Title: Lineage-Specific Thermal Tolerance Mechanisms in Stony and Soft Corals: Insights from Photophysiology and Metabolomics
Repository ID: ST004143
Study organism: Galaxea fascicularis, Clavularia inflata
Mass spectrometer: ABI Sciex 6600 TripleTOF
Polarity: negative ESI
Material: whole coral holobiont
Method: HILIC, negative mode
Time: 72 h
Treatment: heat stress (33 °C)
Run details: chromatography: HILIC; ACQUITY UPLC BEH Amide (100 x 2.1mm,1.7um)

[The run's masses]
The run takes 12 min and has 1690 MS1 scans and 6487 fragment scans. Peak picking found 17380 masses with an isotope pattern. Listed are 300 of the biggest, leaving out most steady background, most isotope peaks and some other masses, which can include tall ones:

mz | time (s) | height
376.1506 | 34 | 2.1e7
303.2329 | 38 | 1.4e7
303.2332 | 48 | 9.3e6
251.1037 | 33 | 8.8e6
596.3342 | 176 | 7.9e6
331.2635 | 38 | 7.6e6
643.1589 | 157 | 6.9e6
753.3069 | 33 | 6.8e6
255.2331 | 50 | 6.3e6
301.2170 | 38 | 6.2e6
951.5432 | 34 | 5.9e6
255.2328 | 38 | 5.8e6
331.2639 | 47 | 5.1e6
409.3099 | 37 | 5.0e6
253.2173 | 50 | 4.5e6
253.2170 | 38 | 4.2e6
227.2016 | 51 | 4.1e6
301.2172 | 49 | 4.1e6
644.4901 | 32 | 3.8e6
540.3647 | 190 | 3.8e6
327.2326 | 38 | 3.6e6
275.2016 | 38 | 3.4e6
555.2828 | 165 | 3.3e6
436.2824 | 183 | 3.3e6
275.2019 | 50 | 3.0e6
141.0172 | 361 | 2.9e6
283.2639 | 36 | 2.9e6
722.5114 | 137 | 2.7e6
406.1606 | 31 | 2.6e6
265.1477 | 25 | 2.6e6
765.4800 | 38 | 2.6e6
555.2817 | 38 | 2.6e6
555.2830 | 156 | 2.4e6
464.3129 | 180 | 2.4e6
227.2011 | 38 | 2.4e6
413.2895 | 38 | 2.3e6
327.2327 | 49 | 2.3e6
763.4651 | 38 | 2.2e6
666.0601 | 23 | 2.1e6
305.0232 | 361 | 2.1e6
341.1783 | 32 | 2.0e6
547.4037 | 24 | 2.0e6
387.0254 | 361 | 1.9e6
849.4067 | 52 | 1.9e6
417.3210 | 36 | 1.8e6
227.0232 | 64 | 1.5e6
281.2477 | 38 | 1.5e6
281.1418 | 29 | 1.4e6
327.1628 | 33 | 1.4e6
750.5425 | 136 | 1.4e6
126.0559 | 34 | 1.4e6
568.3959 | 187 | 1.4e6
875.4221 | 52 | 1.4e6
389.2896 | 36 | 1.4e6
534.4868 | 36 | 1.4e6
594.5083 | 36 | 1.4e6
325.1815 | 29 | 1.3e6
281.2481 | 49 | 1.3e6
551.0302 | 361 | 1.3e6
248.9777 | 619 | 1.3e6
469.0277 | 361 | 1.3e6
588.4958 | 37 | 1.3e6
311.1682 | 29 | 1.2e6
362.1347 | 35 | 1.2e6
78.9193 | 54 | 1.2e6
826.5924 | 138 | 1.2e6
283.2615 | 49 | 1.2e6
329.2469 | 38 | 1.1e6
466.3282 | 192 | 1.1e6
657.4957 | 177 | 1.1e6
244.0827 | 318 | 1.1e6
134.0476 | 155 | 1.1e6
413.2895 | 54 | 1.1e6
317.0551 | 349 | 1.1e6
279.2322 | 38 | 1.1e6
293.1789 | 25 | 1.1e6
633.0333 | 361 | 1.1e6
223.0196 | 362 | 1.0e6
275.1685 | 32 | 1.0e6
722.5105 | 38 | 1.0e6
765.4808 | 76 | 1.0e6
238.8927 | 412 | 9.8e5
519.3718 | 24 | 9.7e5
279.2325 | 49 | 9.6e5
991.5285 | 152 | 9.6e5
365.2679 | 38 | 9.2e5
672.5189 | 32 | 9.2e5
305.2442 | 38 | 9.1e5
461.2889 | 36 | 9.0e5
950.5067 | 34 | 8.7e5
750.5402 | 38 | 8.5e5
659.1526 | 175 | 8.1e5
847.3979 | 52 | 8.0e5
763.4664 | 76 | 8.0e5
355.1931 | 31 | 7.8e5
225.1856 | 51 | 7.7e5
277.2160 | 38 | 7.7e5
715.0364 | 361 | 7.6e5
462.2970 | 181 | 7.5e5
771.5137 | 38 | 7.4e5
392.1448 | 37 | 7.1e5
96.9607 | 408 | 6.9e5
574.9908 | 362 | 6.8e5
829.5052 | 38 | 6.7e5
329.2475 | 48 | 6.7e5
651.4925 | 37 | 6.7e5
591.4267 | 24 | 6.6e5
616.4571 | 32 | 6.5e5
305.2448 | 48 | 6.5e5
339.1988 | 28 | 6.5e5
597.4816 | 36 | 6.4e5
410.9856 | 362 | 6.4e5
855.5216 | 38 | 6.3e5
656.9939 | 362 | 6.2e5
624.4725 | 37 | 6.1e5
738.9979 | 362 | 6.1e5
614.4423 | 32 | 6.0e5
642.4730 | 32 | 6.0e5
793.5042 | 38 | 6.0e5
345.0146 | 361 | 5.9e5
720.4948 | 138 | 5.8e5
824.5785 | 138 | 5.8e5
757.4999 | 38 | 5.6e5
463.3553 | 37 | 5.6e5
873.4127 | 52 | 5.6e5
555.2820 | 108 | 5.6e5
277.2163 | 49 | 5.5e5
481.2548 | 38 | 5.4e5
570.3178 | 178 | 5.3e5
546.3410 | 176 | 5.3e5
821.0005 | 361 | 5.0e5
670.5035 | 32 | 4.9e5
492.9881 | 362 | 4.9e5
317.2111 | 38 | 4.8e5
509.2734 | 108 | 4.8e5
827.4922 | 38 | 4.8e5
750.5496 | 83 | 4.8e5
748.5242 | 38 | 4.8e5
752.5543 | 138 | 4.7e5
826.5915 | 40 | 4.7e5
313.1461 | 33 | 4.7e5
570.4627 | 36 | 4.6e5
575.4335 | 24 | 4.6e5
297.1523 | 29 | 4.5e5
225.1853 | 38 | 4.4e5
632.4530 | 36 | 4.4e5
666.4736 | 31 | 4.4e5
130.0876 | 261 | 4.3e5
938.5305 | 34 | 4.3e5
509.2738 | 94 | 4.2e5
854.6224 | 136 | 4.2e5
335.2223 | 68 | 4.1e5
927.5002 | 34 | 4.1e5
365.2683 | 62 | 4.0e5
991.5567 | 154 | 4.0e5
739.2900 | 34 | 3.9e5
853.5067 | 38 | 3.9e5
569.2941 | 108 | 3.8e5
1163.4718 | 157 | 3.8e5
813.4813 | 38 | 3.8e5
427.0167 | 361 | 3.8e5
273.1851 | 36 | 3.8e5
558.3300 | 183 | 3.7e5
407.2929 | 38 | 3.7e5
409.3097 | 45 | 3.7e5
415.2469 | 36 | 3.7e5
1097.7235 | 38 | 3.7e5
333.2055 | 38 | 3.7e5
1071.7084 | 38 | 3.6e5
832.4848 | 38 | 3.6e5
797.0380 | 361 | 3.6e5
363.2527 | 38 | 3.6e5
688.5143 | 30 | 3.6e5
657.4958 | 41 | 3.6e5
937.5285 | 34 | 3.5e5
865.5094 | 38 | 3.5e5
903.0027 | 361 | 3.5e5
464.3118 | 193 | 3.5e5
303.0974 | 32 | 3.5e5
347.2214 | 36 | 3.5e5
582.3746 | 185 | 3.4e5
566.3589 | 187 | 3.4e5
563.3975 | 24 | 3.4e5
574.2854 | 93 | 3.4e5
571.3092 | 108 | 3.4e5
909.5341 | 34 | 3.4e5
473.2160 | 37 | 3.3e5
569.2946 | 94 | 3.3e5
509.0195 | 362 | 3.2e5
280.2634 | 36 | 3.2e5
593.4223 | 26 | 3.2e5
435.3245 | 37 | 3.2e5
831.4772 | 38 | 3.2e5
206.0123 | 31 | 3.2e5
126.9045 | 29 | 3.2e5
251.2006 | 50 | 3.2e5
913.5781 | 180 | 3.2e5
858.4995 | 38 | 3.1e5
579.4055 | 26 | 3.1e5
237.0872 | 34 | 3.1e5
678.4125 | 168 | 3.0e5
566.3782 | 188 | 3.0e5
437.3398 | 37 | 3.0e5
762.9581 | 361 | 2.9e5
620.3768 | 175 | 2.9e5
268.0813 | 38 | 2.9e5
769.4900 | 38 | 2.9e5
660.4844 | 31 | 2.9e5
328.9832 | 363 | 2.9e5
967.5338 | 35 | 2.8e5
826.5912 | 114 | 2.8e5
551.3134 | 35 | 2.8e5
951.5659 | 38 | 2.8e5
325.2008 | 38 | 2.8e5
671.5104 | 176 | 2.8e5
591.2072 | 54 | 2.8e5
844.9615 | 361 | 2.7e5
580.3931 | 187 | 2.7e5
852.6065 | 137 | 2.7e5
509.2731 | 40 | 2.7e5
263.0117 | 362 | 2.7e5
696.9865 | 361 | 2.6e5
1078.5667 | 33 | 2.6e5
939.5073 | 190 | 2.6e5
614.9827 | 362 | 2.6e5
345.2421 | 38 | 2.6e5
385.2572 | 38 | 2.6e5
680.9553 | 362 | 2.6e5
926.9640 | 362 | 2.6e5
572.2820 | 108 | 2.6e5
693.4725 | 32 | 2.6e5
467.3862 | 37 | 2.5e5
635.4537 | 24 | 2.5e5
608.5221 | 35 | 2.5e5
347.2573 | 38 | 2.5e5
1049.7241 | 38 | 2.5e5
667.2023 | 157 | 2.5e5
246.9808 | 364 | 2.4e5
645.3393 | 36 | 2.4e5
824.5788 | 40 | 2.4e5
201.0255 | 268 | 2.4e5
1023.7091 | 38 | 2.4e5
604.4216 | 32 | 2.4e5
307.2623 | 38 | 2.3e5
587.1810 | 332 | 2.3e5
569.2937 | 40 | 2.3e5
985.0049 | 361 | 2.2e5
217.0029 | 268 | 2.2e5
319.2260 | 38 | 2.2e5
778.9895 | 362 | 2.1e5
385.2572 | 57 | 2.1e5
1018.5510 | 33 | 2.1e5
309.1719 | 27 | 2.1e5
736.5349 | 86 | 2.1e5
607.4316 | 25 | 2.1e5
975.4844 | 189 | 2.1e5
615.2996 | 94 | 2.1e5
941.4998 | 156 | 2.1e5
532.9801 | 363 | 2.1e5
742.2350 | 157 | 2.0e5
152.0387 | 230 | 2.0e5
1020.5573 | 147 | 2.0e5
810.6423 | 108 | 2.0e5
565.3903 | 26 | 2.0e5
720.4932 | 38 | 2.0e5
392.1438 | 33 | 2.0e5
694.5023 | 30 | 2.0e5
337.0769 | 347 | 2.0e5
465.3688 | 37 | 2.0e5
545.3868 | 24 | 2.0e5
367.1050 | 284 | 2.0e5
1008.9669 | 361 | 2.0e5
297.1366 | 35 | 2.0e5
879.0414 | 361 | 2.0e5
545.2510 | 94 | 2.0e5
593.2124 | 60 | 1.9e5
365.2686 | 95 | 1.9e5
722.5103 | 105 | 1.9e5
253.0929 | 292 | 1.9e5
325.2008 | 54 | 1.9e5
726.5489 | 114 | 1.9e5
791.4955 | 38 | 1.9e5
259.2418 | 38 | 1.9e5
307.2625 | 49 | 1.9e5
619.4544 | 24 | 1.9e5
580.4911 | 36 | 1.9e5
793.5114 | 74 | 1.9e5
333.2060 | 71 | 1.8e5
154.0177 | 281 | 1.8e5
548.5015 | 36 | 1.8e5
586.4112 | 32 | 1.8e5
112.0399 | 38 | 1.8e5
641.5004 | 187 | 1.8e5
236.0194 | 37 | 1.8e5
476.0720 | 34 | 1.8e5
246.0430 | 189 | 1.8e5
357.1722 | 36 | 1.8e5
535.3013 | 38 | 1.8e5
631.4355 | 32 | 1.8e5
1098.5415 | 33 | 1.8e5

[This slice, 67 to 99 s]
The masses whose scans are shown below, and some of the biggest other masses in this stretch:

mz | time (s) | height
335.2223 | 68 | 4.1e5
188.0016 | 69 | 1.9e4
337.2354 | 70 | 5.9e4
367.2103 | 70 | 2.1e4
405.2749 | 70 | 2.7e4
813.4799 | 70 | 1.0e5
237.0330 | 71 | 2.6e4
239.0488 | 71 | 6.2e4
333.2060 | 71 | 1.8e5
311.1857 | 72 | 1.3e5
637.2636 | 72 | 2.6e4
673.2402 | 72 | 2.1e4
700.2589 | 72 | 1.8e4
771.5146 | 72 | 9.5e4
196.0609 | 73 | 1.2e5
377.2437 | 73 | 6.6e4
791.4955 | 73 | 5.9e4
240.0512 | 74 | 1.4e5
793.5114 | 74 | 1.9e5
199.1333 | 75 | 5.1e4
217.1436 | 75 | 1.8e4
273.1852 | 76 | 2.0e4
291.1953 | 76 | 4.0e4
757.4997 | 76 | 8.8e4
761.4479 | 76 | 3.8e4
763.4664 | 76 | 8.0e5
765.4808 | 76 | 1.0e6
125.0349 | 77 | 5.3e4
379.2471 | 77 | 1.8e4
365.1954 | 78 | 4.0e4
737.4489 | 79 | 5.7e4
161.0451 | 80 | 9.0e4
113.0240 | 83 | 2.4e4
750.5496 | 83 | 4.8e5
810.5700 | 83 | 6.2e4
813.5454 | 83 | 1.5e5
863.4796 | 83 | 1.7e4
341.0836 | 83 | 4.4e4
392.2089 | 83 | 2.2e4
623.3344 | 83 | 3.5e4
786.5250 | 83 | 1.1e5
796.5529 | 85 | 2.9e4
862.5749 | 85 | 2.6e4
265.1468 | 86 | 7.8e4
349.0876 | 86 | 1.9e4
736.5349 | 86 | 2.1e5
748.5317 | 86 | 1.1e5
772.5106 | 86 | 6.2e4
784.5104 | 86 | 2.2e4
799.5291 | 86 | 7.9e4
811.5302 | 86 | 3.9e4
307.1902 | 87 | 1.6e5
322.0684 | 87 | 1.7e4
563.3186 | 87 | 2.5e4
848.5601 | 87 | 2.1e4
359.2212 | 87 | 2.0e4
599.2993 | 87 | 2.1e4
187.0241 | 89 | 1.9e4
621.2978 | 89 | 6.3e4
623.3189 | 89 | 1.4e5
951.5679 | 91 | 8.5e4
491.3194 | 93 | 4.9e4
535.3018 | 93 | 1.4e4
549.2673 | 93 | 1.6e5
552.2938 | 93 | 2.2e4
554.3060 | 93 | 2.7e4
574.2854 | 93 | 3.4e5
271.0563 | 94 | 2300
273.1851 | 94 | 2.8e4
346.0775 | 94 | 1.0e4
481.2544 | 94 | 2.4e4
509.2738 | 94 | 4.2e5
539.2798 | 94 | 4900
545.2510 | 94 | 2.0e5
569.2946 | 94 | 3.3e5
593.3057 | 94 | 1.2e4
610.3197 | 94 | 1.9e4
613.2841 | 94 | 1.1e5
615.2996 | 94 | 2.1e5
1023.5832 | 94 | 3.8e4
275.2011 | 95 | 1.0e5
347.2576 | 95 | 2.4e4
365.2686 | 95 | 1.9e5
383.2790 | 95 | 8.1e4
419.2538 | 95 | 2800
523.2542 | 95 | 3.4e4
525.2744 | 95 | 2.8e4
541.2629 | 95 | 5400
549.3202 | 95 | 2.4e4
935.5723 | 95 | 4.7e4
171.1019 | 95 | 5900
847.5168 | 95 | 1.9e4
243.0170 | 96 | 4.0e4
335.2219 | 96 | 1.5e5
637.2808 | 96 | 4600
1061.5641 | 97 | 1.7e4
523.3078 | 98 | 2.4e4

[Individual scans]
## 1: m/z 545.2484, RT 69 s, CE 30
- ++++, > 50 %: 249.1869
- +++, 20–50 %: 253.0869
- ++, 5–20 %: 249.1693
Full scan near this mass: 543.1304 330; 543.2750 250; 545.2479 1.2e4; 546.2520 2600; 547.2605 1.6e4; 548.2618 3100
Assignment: A weak lead: MGMG 18:5, C27H42O9, [M+Cl]-. Another ion of the same compound would help confirm this. Estimated probability 0.69.
Fragment ions: 249.1869: C16H25O2-; 249.1693: C12H25O5-

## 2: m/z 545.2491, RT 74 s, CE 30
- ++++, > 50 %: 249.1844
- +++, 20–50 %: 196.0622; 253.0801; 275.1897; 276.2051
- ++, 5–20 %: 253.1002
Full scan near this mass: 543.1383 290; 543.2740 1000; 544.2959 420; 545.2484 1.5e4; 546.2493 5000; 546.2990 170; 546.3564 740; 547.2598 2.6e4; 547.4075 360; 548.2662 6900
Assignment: Probably MGMG 18:5, C27H42O9, as [M+Cl]-. Another ion of the same compound would help confirm this. Estimated probability 0.73.
Fragment ions: 253.0801: C17H14Cl-; 249.1844: C16H25O2-

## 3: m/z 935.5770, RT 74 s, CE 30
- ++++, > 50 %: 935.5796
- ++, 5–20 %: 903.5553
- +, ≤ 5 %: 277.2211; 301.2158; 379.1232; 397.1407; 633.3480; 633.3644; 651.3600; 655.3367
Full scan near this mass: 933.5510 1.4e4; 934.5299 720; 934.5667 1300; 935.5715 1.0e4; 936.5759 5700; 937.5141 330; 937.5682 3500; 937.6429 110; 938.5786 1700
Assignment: The ion is C48H89O13P2-. A better scan would help confirm this. Estimated probability 0.91.
Chance of each structure for C48H90O13P2 [M-H]-: CCCCCC=CCC=CCC=CCCCCC(=O)OCC(COP(=O)(O)OCC(O)COP(=O)(O)O)OC(=O)CCCCCCCCCCCCCCCCCCCCCCC, p=18%; CCCCCC=CCC=CCC=CCCCCC(=O)OC(COC(=O)CCCCCCCCCCCCCCCCCCCCCCC)COP(=O)(O)OCC(O)COP(=O)(O)O, p=5%; CCCCCC=CCC=CCC=CCCCCCCCCC(=O)OCC(COP(=O)(O)OCC(O)COP(=O)(O)O)OC(=O)CCCCCCCCCCCCCCCCCCC, p=3%; none of these, p=74%
Fragment ions: 935.5796: C48H89O13P2- precursor; 903.5553: C47H85O12P2- (loss of CH4O); 651.3600: C28H61O12P2-; 301.2158: C20H29O2-

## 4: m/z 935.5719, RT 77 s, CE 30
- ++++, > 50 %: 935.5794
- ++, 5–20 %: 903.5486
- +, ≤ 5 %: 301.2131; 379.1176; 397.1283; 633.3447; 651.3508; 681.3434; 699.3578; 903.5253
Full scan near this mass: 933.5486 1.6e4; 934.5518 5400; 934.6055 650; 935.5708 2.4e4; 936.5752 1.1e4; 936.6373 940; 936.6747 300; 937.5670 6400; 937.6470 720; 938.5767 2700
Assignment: The ion is C48H89O13P2-. A better scan would help confirm this. Estimated probability 0.91.
Chance of each structure for C48H90O13P2 [M-H]-: CCCCCC=CCC=CCC=CCCCCC(=O)OCC(COP(=O)(O)OCC(O)COP(=O)(O)O)OC(=O)CCCCCCCCCCCCCCCCCCCCCCC, p=18%; CCCCCC=CCC=CCC=CCCCCC(=O)OC(COC(=O)CCCCCCCCCCCCCCCCCCCCCCC)COP(=O)(O)OCC(O)COP(=O)(O)O, p=5%; CCCCCC=CCC=CCC=CCCCCCCCCC(=O)OCC(COP(=O)(O)OCC(O)COP(=O)(O)O)OC(=O)CCCCCCCCCCCCCCCCCCC, p=3%; none of these, p=74%
Fragment ions: 935.5794: C48H89O13P2- precursor; 903.5486: C47H85O12P2- (loss of CH4O); 699.3578: C32H61O12P2-

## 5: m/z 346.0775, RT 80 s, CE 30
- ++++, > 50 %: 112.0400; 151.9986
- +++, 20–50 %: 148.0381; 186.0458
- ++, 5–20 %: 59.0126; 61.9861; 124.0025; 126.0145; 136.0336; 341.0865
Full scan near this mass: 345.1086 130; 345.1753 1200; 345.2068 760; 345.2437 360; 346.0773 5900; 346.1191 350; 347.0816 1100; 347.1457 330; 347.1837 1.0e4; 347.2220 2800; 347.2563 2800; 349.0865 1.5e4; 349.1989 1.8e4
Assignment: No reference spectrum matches. Formula: undetermined. Low-mass fragments fit 59.0126 C2H3O2-.

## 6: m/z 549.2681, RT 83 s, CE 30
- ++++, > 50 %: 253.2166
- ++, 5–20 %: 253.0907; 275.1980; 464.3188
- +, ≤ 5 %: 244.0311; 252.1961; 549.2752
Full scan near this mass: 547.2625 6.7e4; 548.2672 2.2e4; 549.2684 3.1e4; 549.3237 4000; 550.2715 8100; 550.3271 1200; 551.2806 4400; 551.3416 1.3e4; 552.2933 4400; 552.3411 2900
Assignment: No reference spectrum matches. Ranked ion formulas (unconfirmed): C24H41N2O12- 0.09.

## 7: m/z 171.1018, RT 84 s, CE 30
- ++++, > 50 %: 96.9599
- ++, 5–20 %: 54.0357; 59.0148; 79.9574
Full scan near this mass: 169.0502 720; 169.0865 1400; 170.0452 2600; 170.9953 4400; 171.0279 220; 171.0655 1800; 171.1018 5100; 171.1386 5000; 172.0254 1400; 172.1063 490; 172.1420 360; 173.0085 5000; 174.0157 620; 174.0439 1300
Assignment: Tentative composition C9H15O3-. Some main peaks are unassigned, so the spectrum may be mixed. The spectrum may be mixed.

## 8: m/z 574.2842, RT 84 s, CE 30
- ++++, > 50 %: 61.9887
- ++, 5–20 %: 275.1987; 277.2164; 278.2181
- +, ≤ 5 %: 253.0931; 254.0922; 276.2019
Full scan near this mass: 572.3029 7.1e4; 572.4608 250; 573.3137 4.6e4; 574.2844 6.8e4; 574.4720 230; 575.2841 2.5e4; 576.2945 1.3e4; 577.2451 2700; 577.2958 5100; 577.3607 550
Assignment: Tentative composition C25H50ClNO9P-. Another ion of the same compound would help confirm this. Estimated probability 0.52.
Fragment ions: 277.2164: C18H29O2-; 275.1987: C18H27O2-

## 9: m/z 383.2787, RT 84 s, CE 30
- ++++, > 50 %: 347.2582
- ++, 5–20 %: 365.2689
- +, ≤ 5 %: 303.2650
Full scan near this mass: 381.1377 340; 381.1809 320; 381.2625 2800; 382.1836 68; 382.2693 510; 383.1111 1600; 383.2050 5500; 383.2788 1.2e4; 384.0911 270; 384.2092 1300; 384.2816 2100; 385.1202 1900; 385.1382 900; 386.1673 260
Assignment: Ion C22H39O5-, likely [M-H]- of C22H40O5; structure open. Estimated probability 0.86. Likely class: Fatty Acyls.
Chance of each structure for C22H40O5 [M-H]-: CCCCC(C)CC(O)CCC1C(O)CC(=O)C1CCCCCCC(=O)O (in silico), p=7%; CCCCC(C)(O)CC=CC1C(O)CC(=O)C1CCCCCCC(O)CO, p=3%; CCCCC(C)(C)C(O)CCC1C(O)CC(=O)C1CCCCCCC(=O)O (in silico), p=3%; none of these, p=87%
Fragment ions: 365.2689: C22H37O4- (loss of H2O); 347.2582: C22H35O3- (loss of 2 H2O)

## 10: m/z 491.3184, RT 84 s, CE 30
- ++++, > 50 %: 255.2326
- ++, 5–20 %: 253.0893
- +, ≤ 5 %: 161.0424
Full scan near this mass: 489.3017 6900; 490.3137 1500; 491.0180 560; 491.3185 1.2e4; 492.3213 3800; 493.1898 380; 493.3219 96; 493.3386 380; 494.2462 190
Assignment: A weak lead: MGMG 16:0, C25H48O9, [M-H]-. Estimated probability 0.55.
Fragment ions: 255.2326: C16H31O2-

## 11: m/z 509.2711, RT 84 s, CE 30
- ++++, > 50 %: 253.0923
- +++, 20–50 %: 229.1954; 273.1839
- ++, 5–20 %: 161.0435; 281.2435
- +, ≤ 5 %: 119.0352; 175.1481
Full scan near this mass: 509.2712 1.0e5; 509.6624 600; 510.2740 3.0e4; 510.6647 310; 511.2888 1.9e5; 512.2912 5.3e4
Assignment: Elutes with scan 2, and the two masses fit one molecule, C27H42O9, as [M+Cl]- there and [M-H]- here. Probably MGMG 18:5, C27H42O9, as [M-H]-. Estimated probability 0.80.
Fragment ions: 273.1839: C18H25O2-; 253.0923: C9H17O8-; 229.1954: C17H25-; 161.0435: C6H9O5-

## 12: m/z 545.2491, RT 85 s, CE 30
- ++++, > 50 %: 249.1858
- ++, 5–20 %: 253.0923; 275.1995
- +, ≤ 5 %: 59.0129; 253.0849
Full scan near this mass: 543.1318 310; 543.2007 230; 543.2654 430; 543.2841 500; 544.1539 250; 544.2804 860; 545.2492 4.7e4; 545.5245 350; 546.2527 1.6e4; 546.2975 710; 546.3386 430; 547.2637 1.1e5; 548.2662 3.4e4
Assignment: Probably MGMG 18:5, C27H42O9, as [M+Cl]-. Another ion of the same compound would help confirm this. Estimated probability 0.74.
Fragment ions: 275.1995: C18H27O2-; 253.0923: C9H17O8-; 249.1858: C16H25O2-

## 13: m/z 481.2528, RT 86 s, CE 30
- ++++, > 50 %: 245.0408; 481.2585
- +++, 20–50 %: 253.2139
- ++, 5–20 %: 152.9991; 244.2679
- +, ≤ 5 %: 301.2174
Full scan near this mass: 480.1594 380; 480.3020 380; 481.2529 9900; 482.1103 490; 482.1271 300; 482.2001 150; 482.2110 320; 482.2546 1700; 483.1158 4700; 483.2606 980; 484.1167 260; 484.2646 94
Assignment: Tentative composition C22H42O9P-. A better scan would help confirm this.

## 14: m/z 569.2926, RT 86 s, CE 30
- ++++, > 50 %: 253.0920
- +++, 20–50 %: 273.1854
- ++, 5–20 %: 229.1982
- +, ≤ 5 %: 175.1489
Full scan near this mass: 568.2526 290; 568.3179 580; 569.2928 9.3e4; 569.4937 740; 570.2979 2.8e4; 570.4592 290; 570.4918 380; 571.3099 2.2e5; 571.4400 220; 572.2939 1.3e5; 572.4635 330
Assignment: This mass peaks at the same time as that of scan 2, and the two masses fit one molecule, C27H42O9, as [M+Cl]- there and [M+CH3COO]- here. A weak lead: MGMG 18:5, C27H42O9, [M+CH3COO]-. Estimated probability 0.57.
Fragment ions: 273.1854: C18H25O2-; 253.0920: C9H17O8-; 229.1982: C17H25-

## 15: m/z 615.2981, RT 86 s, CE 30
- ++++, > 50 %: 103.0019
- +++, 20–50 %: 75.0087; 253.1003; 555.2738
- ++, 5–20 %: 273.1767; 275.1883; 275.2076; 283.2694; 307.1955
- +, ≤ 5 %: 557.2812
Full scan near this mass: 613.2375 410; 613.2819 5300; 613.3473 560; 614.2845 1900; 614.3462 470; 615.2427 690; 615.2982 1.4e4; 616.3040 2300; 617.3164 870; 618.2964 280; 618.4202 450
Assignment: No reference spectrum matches. Formula: undetermined. Precursor loses C2H4O2 to 555.2738. Low-mass fragments fit 103.0019 C3H3O4-, 75.0087 C2H3O3-.

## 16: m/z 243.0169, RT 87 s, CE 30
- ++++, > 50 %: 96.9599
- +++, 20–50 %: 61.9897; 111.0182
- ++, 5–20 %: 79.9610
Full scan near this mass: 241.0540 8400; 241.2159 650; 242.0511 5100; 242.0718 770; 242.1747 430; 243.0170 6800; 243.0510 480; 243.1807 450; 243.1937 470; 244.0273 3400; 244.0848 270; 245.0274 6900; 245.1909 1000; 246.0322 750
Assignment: The ion is C6H11O8S-. A better scan would help confirm this. Estimated probability 0.98.
Fragment ions: 96.9599: HO4S-

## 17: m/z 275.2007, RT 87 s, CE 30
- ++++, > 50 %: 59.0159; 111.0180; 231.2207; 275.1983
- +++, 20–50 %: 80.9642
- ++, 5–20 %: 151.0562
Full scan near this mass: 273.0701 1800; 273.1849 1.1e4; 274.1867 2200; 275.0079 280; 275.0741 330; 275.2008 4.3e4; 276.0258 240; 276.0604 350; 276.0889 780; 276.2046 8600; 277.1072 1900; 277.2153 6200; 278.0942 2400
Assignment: Tentative composition C18H27O2-. A better scan would help confirm this. Some main peaks are unassigned, so the spectrum may be mixed.

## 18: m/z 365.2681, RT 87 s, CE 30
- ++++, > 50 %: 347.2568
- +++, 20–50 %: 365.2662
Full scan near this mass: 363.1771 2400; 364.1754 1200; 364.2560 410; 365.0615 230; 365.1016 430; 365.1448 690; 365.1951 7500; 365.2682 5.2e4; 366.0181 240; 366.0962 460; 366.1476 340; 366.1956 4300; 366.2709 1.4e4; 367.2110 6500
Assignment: Elutes with scan 9, and together they fit one molecule, C22H40O5, as [M-H]- there and [M-H-H2O]- here. That would make the ion C22H37O4-.
Fragment ions: 365.2662: C22H37O4- precursor; 347.2568: C22H35O3- (loss of H2O)

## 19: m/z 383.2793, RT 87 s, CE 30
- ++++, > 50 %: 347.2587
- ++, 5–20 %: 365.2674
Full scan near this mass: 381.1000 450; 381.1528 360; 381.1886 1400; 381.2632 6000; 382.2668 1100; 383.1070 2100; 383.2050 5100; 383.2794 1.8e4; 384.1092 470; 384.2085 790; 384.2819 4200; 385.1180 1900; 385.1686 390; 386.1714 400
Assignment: Ion C22H39O5-, likely [M-H]- of C22H40O5; structure open. Estimated probability 0.92. Likely class: Fatty Acyls.
Chance of each structure for C22H40O5 [M-H]-: CCCCC(C)(O)CC=CC1C(O)CC(=O)C1CCCCCCC(O)CO, p=7%; CCCCC(C)CC(O)CCC1C(O)CC(=O)C1CCCCCCC(=O)O (in silico), p=4%; none of these, p=89%
Fragment ions: 365.2674: C22H37O4- (loss of H2O); 347.2587: C22H35O3- (loss of 2 H2O)

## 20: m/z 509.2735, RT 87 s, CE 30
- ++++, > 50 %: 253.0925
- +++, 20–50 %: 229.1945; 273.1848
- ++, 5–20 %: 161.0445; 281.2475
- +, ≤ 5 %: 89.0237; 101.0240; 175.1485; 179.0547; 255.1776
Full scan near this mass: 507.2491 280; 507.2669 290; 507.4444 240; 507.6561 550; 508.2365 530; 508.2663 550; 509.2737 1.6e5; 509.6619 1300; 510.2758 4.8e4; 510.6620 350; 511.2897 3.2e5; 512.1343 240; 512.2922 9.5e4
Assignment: This mass peaks at the same time as that of scan 2, and the two masses fit one molecule, C27H42O9, as [M+Cl]- there and [M-H]- here. Probably MGMG 18:5, C27H42O9, as [M-H]-. Estimated probability 0.80.
Fragment ions: 281.2475: C18H33O2-; 273.1848: C18H25O2-; 253.0925: C9H17O8-; 229.1945: C17H25-; 161.0445: C6H9O5-

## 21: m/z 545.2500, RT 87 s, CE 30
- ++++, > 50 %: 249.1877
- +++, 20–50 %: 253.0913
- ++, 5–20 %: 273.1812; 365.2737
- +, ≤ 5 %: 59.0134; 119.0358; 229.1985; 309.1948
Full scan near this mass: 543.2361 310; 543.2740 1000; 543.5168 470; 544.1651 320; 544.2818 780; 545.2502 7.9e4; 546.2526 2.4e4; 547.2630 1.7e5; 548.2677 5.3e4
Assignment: A weak lead: MGMG 18:5, C27H42O9, [M+Cl]-. Another ion of the same compound would help confirm this. Estimated probability 0.60.
Fragment ions: 253.0913: C9H17O8-; 249.1877: C16H25O2-; 119.0358: C4H7O4-

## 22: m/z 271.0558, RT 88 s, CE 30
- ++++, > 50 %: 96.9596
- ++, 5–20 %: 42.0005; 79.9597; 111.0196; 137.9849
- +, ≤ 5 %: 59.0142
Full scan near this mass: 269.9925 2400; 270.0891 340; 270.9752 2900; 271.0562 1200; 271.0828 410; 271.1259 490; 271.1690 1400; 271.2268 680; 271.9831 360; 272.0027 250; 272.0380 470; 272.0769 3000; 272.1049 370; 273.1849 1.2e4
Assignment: Reads as inorganic or metal-containing ion. Estimated probability 0.80. The spectrum may be mixed.

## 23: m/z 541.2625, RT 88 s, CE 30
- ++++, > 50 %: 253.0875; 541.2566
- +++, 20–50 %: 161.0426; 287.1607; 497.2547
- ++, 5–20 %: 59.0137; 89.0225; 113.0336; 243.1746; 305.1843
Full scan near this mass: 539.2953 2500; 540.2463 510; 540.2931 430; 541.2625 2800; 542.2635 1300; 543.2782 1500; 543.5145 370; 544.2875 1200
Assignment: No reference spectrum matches. Formula: undetermined. Low-mass fragments fit 113.0336 C4H5N2O2-, 89.0225 C3H5O3-, 59.0137 C2H3O2-.

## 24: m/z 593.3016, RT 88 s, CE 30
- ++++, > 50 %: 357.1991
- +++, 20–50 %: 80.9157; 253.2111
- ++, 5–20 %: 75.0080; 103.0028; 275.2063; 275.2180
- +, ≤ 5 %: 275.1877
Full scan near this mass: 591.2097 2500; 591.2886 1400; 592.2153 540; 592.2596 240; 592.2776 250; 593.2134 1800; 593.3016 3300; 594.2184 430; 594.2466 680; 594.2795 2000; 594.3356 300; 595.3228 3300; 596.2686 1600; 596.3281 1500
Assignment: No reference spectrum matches. Formula: undetermined. Low-mass fragments fit 103.0028 C3H3O4-, 75.0080 C2H3O3-.

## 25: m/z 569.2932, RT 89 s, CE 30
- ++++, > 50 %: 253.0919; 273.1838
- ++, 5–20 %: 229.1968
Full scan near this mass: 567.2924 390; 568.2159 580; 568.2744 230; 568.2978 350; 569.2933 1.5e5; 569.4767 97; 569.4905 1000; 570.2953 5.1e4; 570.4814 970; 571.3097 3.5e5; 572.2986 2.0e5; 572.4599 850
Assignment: This mass peaks at the same time as that of scan 2, and the two masses fit one molecule, C27H42O9, as [M+Cl]- there and [M+CH3COO]- here. A weak lead: MGMG 18:5, C27H42O9, [M+CH3COO]-. Estimated probability 0.57.
Fragment ions: 273.1838: C18H25O2-; 253.0919: C9H17O8-; 229.1968: C17H25-

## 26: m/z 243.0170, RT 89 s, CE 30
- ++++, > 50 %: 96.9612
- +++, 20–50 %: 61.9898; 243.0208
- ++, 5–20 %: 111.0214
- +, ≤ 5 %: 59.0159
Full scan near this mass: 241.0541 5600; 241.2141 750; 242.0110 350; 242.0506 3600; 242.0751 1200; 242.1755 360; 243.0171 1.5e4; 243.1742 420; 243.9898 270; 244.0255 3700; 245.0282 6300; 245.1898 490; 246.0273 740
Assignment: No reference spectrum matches. Ranked ion formulas (unconfirmed): C7H7N4O4S- 0.21. Precursor loses C6H10O4 to 96.9612.

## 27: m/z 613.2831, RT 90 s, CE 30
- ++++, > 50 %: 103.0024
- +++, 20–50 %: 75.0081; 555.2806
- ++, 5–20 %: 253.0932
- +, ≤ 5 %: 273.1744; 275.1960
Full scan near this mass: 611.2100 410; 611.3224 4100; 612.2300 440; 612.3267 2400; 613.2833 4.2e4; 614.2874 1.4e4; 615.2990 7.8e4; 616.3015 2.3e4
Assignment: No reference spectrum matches. Formula: undetermined. Low-mass fragments fit 103.0024 C3H3O4-, 75.0081 C2H3O3-.

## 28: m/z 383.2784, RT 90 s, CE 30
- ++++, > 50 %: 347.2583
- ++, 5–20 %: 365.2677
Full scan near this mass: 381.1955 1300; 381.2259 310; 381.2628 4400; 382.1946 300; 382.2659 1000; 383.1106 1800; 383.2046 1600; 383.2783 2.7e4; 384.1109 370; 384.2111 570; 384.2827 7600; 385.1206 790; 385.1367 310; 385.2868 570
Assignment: Ion C22H39O5-, likely [M-H]- of C22H40O5; structure open. Estimated probability 0.86.
Chance of each structure for C22H40O5 [M-H]-: CCCCC(C)CC(O)CCC1C(O)CC(=O)C1CCCCCCC(=O)O (in silico), p=7%; CCCCC(C)(O)CC=CC1C(O)CC(=O)C1CCCCCCC(O)CO, p=3%; CCCCC(C)(C)C(O)CCC1C(O)CC(=O)C1CCCCCCC(=O)O (in silico), p=3%; none of these, p=87%
Fragment ions: 365.2677: C22H37O4- (loss of H2O); 347.2583: C22H35O3- (loss of 2 H2O)

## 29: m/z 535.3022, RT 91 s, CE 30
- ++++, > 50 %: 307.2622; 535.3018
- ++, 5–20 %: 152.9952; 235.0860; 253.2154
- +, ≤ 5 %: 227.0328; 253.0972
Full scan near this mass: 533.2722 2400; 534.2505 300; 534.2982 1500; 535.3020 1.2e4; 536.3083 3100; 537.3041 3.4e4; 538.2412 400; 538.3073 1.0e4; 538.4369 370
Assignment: Fragments are those of a lysophosphatidylglycerol. Mass fits LPG 20:2, C26H49O9P, as [M-H]-. Double-bond position and branching are not determined.
Fragment ions: 535.3018: C26H48O9P- precursor; 307.2622: C20H35O2-; 253.2154: C16H29O2-; 152.9952: C3H6O5P-

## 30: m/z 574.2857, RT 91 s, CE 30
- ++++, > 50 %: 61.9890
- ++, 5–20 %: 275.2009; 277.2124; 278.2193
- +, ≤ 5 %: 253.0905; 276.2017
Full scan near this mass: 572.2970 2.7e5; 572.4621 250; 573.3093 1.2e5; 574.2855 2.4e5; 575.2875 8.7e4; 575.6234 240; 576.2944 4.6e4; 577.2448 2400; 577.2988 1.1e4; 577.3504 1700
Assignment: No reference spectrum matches. Formula: undetermined.

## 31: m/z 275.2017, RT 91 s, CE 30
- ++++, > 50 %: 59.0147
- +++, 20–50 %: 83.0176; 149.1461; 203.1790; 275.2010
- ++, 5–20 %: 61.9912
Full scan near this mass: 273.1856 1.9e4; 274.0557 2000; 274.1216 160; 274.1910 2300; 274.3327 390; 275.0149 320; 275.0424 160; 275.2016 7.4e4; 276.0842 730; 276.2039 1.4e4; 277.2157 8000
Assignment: Tentative composition C18H27O2-. A better scan would help confirm this. Estimated probability 0.82.
Fragment ions: 275.2010: C18H27O2- precursor; 203.1790: C15H23- (loss of C3H4O2); 59.0147: C2H3O2-

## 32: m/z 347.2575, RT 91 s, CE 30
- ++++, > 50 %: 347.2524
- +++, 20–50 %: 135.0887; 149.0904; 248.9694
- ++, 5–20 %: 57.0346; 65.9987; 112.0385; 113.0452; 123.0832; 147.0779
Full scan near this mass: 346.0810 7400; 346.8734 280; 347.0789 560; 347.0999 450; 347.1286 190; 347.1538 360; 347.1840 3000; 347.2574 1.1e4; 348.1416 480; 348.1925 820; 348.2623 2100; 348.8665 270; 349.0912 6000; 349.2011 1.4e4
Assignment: Elutes with scan 19, whose fragments include this mass, so it may be a piece formed before the scan. From this scan alone: Tentative composition C22H35O3-. A better scan would help confirm this.

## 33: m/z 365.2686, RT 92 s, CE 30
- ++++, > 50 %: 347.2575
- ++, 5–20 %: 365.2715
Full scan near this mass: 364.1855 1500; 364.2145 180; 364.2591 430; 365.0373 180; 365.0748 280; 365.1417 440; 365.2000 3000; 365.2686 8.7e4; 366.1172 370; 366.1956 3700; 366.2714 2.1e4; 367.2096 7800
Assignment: Elutes with scan 9, and together they fit one molecule, C22H40O5, as [M-H]- there and [M-H-H2O]- here. The ion is then C22H37O4-.
Fragment ions: 365.2715: C22H37O4- precursor; 347.2575: C22H35O3- (loss of H2O)

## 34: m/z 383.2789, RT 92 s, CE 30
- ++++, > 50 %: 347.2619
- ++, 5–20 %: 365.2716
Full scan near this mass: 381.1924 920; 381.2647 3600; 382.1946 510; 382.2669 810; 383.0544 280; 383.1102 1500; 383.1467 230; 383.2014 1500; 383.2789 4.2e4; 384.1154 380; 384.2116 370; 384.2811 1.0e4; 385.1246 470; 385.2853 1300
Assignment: Ion C22H39O5-, likely [M-H]- of C22H40O5; structure open. Estimated probability 0.89. Likely class: Fatty Acyls.
Chance of each structure for C22H40O5 [M-H]-: CCCCC(C)(O)CC=CC1C(O)CC(=O)C1CCCCCCC(O)CO, p=6%; CCCCC(C)CC(O)CCC1C(O)CC(=O)C1CCCCCCC(=O)O (in silico), p=5%; none of these, p=89%
Fragment ions: 365.2716: C22H37O4- (loss of H2O); 347.2619: C22H35O3- (loss of 2 H2O)

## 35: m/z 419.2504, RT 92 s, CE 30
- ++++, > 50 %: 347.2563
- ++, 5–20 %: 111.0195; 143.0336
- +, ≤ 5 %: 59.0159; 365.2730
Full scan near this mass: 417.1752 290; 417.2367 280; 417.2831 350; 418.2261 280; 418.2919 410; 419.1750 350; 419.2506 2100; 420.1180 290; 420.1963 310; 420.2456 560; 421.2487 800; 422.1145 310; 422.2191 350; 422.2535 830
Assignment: Appears at about the same time as scan 9, and the two masses fit one molecule, C22H40O5, as [M-H]- there and [M+Cl]- here. That would make the ion C22H40ClO5-.
Fragment ions: 347.2563: C22H35O3-; 143.0336: C6H7O4-

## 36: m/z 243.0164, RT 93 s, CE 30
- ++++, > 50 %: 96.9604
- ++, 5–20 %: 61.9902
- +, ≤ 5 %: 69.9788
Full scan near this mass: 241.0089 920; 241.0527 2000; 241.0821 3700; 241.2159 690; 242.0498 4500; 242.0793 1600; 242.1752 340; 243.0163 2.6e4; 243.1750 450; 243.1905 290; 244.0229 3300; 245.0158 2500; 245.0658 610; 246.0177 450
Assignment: Ion C6H11O8S-, likely [M-H]- of C6H12O8S; structure open. Estimated probability 0.99.
Chance of each structure for C6H12O8S [M-H]-: CC1OC(OS(=O)(=O)O)C(O)C(O)C1O, p=12%; CC1OC(O)C(O)C(OS(=O)(=O)O)C1O, p=7%; [(2S)-3,4,5-trihydroxyoxan-2-yl]methyl hydrogen sulfate, O=S(=O)(O)OCC1OCC(O)C(O)C1O, p=6%; CC(OS(=O)(=O)O)C(O)C(O)C(O)C=O, p=5%; none of these, p=70%
Fragment ions: 96.9604: HO4S-

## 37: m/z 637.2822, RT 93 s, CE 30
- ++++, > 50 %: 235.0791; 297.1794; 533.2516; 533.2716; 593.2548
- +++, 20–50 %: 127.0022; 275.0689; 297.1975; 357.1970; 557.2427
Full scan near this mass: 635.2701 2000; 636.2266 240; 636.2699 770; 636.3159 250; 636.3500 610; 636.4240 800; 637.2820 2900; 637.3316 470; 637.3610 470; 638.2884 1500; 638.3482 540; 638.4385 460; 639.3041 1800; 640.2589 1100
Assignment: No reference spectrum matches. Ranked ion formulas (unconfirmed): C36H47O6P2- 0.29.

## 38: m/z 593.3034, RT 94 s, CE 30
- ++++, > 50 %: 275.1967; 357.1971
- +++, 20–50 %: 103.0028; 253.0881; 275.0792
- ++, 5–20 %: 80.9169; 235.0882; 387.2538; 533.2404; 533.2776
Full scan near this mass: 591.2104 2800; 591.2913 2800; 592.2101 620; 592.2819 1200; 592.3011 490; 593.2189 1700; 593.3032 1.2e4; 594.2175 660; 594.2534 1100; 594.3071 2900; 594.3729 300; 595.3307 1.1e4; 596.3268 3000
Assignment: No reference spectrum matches. Formula: undetermined. Low-mass fragments fit 103.0028 C3H3O4-.

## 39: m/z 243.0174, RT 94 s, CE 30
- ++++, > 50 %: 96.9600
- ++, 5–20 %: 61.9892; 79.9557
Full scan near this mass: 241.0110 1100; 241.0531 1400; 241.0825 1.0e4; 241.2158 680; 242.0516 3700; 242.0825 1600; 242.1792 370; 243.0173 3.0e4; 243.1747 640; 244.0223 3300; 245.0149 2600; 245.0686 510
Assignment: Ion C6H11O8S-, likely [M-H]- of C6H12O8S; structure open. Estimated probability 0.99.
Chance of each structure for C6H12O8S [M-H]-: CC1OC(OS(=O)(=O)O)C(O)C(O)C1O, p=12%; CC1OC(O)C(O)C(OS(=O)(=O)O)C1O, p=7%; [(2S)-3,4,5-trihydroxyoxan-2-yl]methyl hydrogen sulfate, O=S(=O)(O)OCC1OCC(O)C(O)C1O, p=6%; CC(OS(=O)(=O)O)C(O)C(O)C(O)C=O, p=5%; none of these, p=70%
Fragment ions: 96.9600: HO4S-

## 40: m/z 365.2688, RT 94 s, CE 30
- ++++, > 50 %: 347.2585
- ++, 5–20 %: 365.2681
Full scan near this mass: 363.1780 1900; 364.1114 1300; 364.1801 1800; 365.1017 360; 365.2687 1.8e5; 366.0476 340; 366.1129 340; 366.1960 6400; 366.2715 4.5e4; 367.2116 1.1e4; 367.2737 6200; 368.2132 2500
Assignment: Appears at about the same time as scan 9, and the two masses fit one molecule, C22H40O5, as [M-H]- there and [M-H-H2O]- here. That would make the ion C22H37O4-.
Fragment ions: 365.2681: C22H37O4- precursor; 347.2585: C22H35O3- (loss of H2O)

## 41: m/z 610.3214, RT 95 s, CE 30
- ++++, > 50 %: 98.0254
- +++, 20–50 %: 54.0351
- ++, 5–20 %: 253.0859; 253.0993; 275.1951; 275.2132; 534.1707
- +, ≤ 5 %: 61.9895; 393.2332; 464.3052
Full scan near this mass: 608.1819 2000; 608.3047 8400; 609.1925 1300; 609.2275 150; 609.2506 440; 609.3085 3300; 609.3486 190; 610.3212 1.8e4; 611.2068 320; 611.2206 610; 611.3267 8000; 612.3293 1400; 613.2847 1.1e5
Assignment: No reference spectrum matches. Formula: undetermined. Low-mass fragments fit 98.0254 C4H4NO2-, 54.0351 C3H4N-.

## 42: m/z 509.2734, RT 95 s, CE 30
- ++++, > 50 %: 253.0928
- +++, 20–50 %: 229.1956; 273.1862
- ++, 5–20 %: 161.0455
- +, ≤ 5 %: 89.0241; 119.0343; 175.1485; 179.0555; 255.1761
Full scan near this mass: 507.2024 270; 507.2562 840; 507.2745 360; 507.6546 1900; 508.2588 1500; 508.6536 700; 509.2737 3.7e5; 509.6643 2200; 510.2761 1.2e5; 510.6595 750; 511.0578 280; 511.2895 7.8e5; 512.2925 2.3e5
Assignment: This mass peaks at the same time as that of scan 2, and together they fit one molecule, C27H42O9, as [M+Cl]- there and [M-H]- here. Probably MGMG 18:5, C27H42O9, as [M-H]-. Estimated probability 0.80.
Fragment ions: 273.1862: C18H25O2-; 253.0928: C9H17O8-; 229.1956: C17H25-; 161.0455: C6H9O5-

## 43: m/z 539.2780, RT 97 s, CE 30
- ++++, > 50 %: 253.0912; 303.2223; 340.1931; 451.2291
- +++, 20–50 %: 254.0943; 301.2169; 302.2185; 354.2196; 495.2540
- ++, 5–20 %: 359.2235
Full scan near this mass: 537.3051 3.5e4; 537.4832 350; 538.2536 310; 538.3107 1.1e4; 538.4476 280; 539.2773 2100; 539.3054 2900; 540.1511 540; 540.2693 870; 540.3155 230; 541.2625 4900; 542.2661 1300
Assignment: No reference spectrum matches. Ranked ion formulas (unconfirmed): C27H43N2O7S- 0.09. The spectrum may be mixed.

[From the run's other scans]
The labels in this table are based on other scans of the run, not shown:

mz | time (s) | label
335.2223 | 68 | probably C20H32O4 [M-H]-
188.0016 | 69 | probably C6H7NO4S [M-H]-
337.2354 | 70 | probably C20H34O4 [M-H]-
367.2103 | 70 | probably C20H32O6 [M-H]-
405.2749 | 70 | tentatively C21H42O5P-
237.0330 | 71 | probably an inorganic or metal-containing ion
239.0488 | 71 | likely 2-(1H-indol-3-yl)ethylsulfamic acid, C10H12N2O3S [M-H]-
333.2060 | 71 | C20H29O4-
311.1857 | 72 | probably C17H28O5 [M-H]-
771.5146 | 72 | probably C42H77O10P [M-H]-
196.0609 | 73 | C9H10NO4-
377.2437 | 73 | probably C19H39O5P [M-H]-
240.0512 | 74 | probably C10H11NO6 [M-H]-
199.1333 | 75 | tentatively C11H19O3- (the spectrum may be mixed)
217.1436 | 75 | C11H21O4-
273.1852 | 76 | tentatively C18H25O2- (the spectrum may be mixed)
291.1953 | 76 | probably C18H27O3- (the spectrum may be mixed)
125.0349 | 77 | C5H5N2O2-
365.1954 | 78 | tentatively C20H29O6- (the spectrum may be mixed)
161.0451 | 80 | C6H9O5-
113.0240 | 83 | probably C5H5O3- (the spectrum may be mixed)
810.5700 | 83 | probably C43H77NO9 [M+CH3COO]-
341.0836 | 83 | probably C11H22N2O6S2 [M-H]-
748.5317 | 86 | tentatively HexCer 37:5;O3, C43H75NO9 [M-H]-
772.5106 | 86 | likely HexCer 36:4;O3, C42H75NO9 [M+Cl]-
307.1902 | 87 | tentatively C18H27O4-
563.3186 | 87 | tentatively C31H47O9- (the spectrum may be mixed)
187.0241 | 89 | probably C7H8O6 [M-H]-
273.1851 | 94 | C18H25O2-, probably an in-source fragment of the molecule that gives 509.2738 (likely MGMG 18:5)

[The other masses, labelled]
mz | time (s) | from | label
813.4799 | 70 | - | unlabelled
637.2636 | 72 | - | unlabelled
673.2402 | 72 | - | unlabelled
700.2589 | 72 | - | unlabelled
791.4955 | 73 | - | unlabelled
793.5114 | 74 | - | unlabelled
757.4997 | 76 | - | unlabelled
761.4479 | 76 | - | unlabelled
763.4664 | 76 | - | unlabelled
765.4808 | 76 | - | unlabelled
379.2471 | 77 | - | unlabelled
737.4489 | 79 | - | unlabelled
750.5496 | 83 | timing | probably [M-H]- of the molecule that gives 810.5700 (C43H77NO9)
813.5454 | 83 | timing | probably [M+NO3]- of the molecule that gives 810.5700 (C43H77NO9)
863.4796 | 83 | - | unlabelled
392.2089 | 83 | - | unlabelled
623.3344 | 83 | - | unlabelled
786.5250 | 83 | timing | probably [M+Cl]- of the molecule that gives 810.5700 (C43H77NO9)
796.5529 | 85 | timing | probably [M+CH3COO]- of the molecule that gives 772.5106 (likely HexCer 36:4;O3)
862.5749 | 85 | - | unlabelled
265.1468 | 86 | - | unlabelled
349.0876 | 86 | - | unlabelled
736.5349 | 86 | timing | probably [M-H]- of the molecule that gives 772.5106 (likely HexCer 36:4;O3)
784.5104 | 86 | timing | probably [M+Cl]- of the molecule that gives 748.5317 (tentatively HexCer 37:5;O3)
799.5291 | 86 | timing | probably [M+NO3]- of the molecule that gives 772.5106 (likely HexCer 36:4;O3)
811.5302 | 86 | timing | probably [M+NO3]- of the molecule that gives 748.5317 (tentatively HexCer 37:5;O3)
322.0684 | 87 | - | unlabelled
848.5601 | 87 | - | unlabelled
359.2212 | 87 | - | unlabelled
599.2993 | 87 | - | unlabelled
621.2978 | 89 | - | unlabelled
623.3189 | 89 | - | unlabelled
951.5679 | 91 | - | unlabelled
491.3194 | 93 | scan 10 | tentatively MGMG 16:0, C25H48O9 [M-H]-
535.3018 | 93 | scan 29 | LPG 20:2, C26H49O9P [M-H]-
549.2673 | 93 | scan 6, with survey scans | probably an isotope peak of 547.2635
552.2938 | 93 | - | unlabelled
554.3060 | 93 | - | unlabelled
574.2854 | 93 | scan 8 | tentatively C25H50ClNO9P-
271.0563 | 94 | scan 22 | probably an inorganic or metal-containing ion
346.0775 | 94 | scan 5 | unlabelled
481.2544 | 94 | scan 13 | tentatively C22H42O9P-
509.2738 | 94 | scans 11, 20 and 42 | likely MGMG 18:5, C27H42O9 [M-H]-
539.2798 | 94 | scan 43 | unlabelled
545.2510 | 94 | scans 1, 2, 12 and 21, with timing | probably [M+Cl]- of the molecule that gives 509.2738 (likely MGMG 18:5)
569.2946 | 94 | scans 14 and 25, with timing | probably [M+CH3COO]- of the molecule that gives 509.2738 (likely MGMG 18:5)
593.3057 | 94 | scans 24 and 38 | unlabelled
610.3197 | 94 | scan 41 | unlabelled
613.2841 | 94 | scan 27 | unlabelled
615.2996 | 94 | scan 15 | unlabelled
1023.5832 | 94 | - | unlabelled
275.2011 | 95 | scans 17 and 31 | tentatively C18H27O2- (the spectrum may be mixed)
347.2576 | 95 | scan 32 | tentatively C22H35O3-
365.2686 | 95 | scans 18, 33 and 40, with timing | probably [M-H-H2O]- of the molecule that gives 383.2790 (C22H40O5)
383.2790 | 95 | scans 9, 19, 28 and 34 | probably C22H40O5 [M-H]-
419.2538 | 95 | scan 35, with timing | probably [M+Cl]- of the molecule that gives 383.2790 (C22H40O5)
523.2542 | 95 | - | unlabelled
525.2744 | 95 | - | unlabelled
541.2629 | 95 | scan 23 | unlabelled
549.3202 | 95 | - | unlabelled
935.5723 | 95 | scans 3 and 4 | probably C48H89O13P2-
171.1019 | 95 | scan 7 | tentatively C9H15O3- (the spectrum may be mixed)
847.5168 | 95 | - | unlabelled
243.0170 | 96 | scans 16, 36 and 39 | probably C6H12O8S [M-H]-
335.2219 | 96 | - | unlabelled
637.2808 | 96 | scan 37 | unlabelled
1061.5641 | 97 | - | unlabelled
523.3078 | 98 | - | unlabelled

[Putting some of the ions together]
- At 83 s, 4 masses probably come from one molecule, C43H77NO9: 810.5700 [M+CH3COO]-, 750.5496 [M-H]-, 786.5250 [M+Cl]- and 813.5454 [M+NO3]-.
- At 86 s, 4 masses probably come from one molecule, likely HexCer 36:4;O3 (C42H75NO9): 772.5106 [M+Cl]-, 736.5349 [M-H]-, 796.5529 [M+CH3COO]- and 799.5291 [M+NO3]-.
- At 86 s, 3 masses probably come from one molecule, tentatively HexCer 37:5;O3 (C43H75NO9): 748.5317 [M-H]-, 784.5104 [M+Cl]- and 811.5302 [M+NO3]-.
- At 94 s, 4 masses probably come from one molecule, likely MGMG 18:5 (C27H42O9): 509.2738 [M-H]-, 569.2946 [M+CH3COO]-, 545.2510 [M+Cl]- and 273.1851 fragment.
- At 95 s, 3 masses probably come from one molecule, C22H40O5: 383.2790 [M-H]-, 419.2538 [M+Cl]- and 365.2686 [M-H-H2O]-.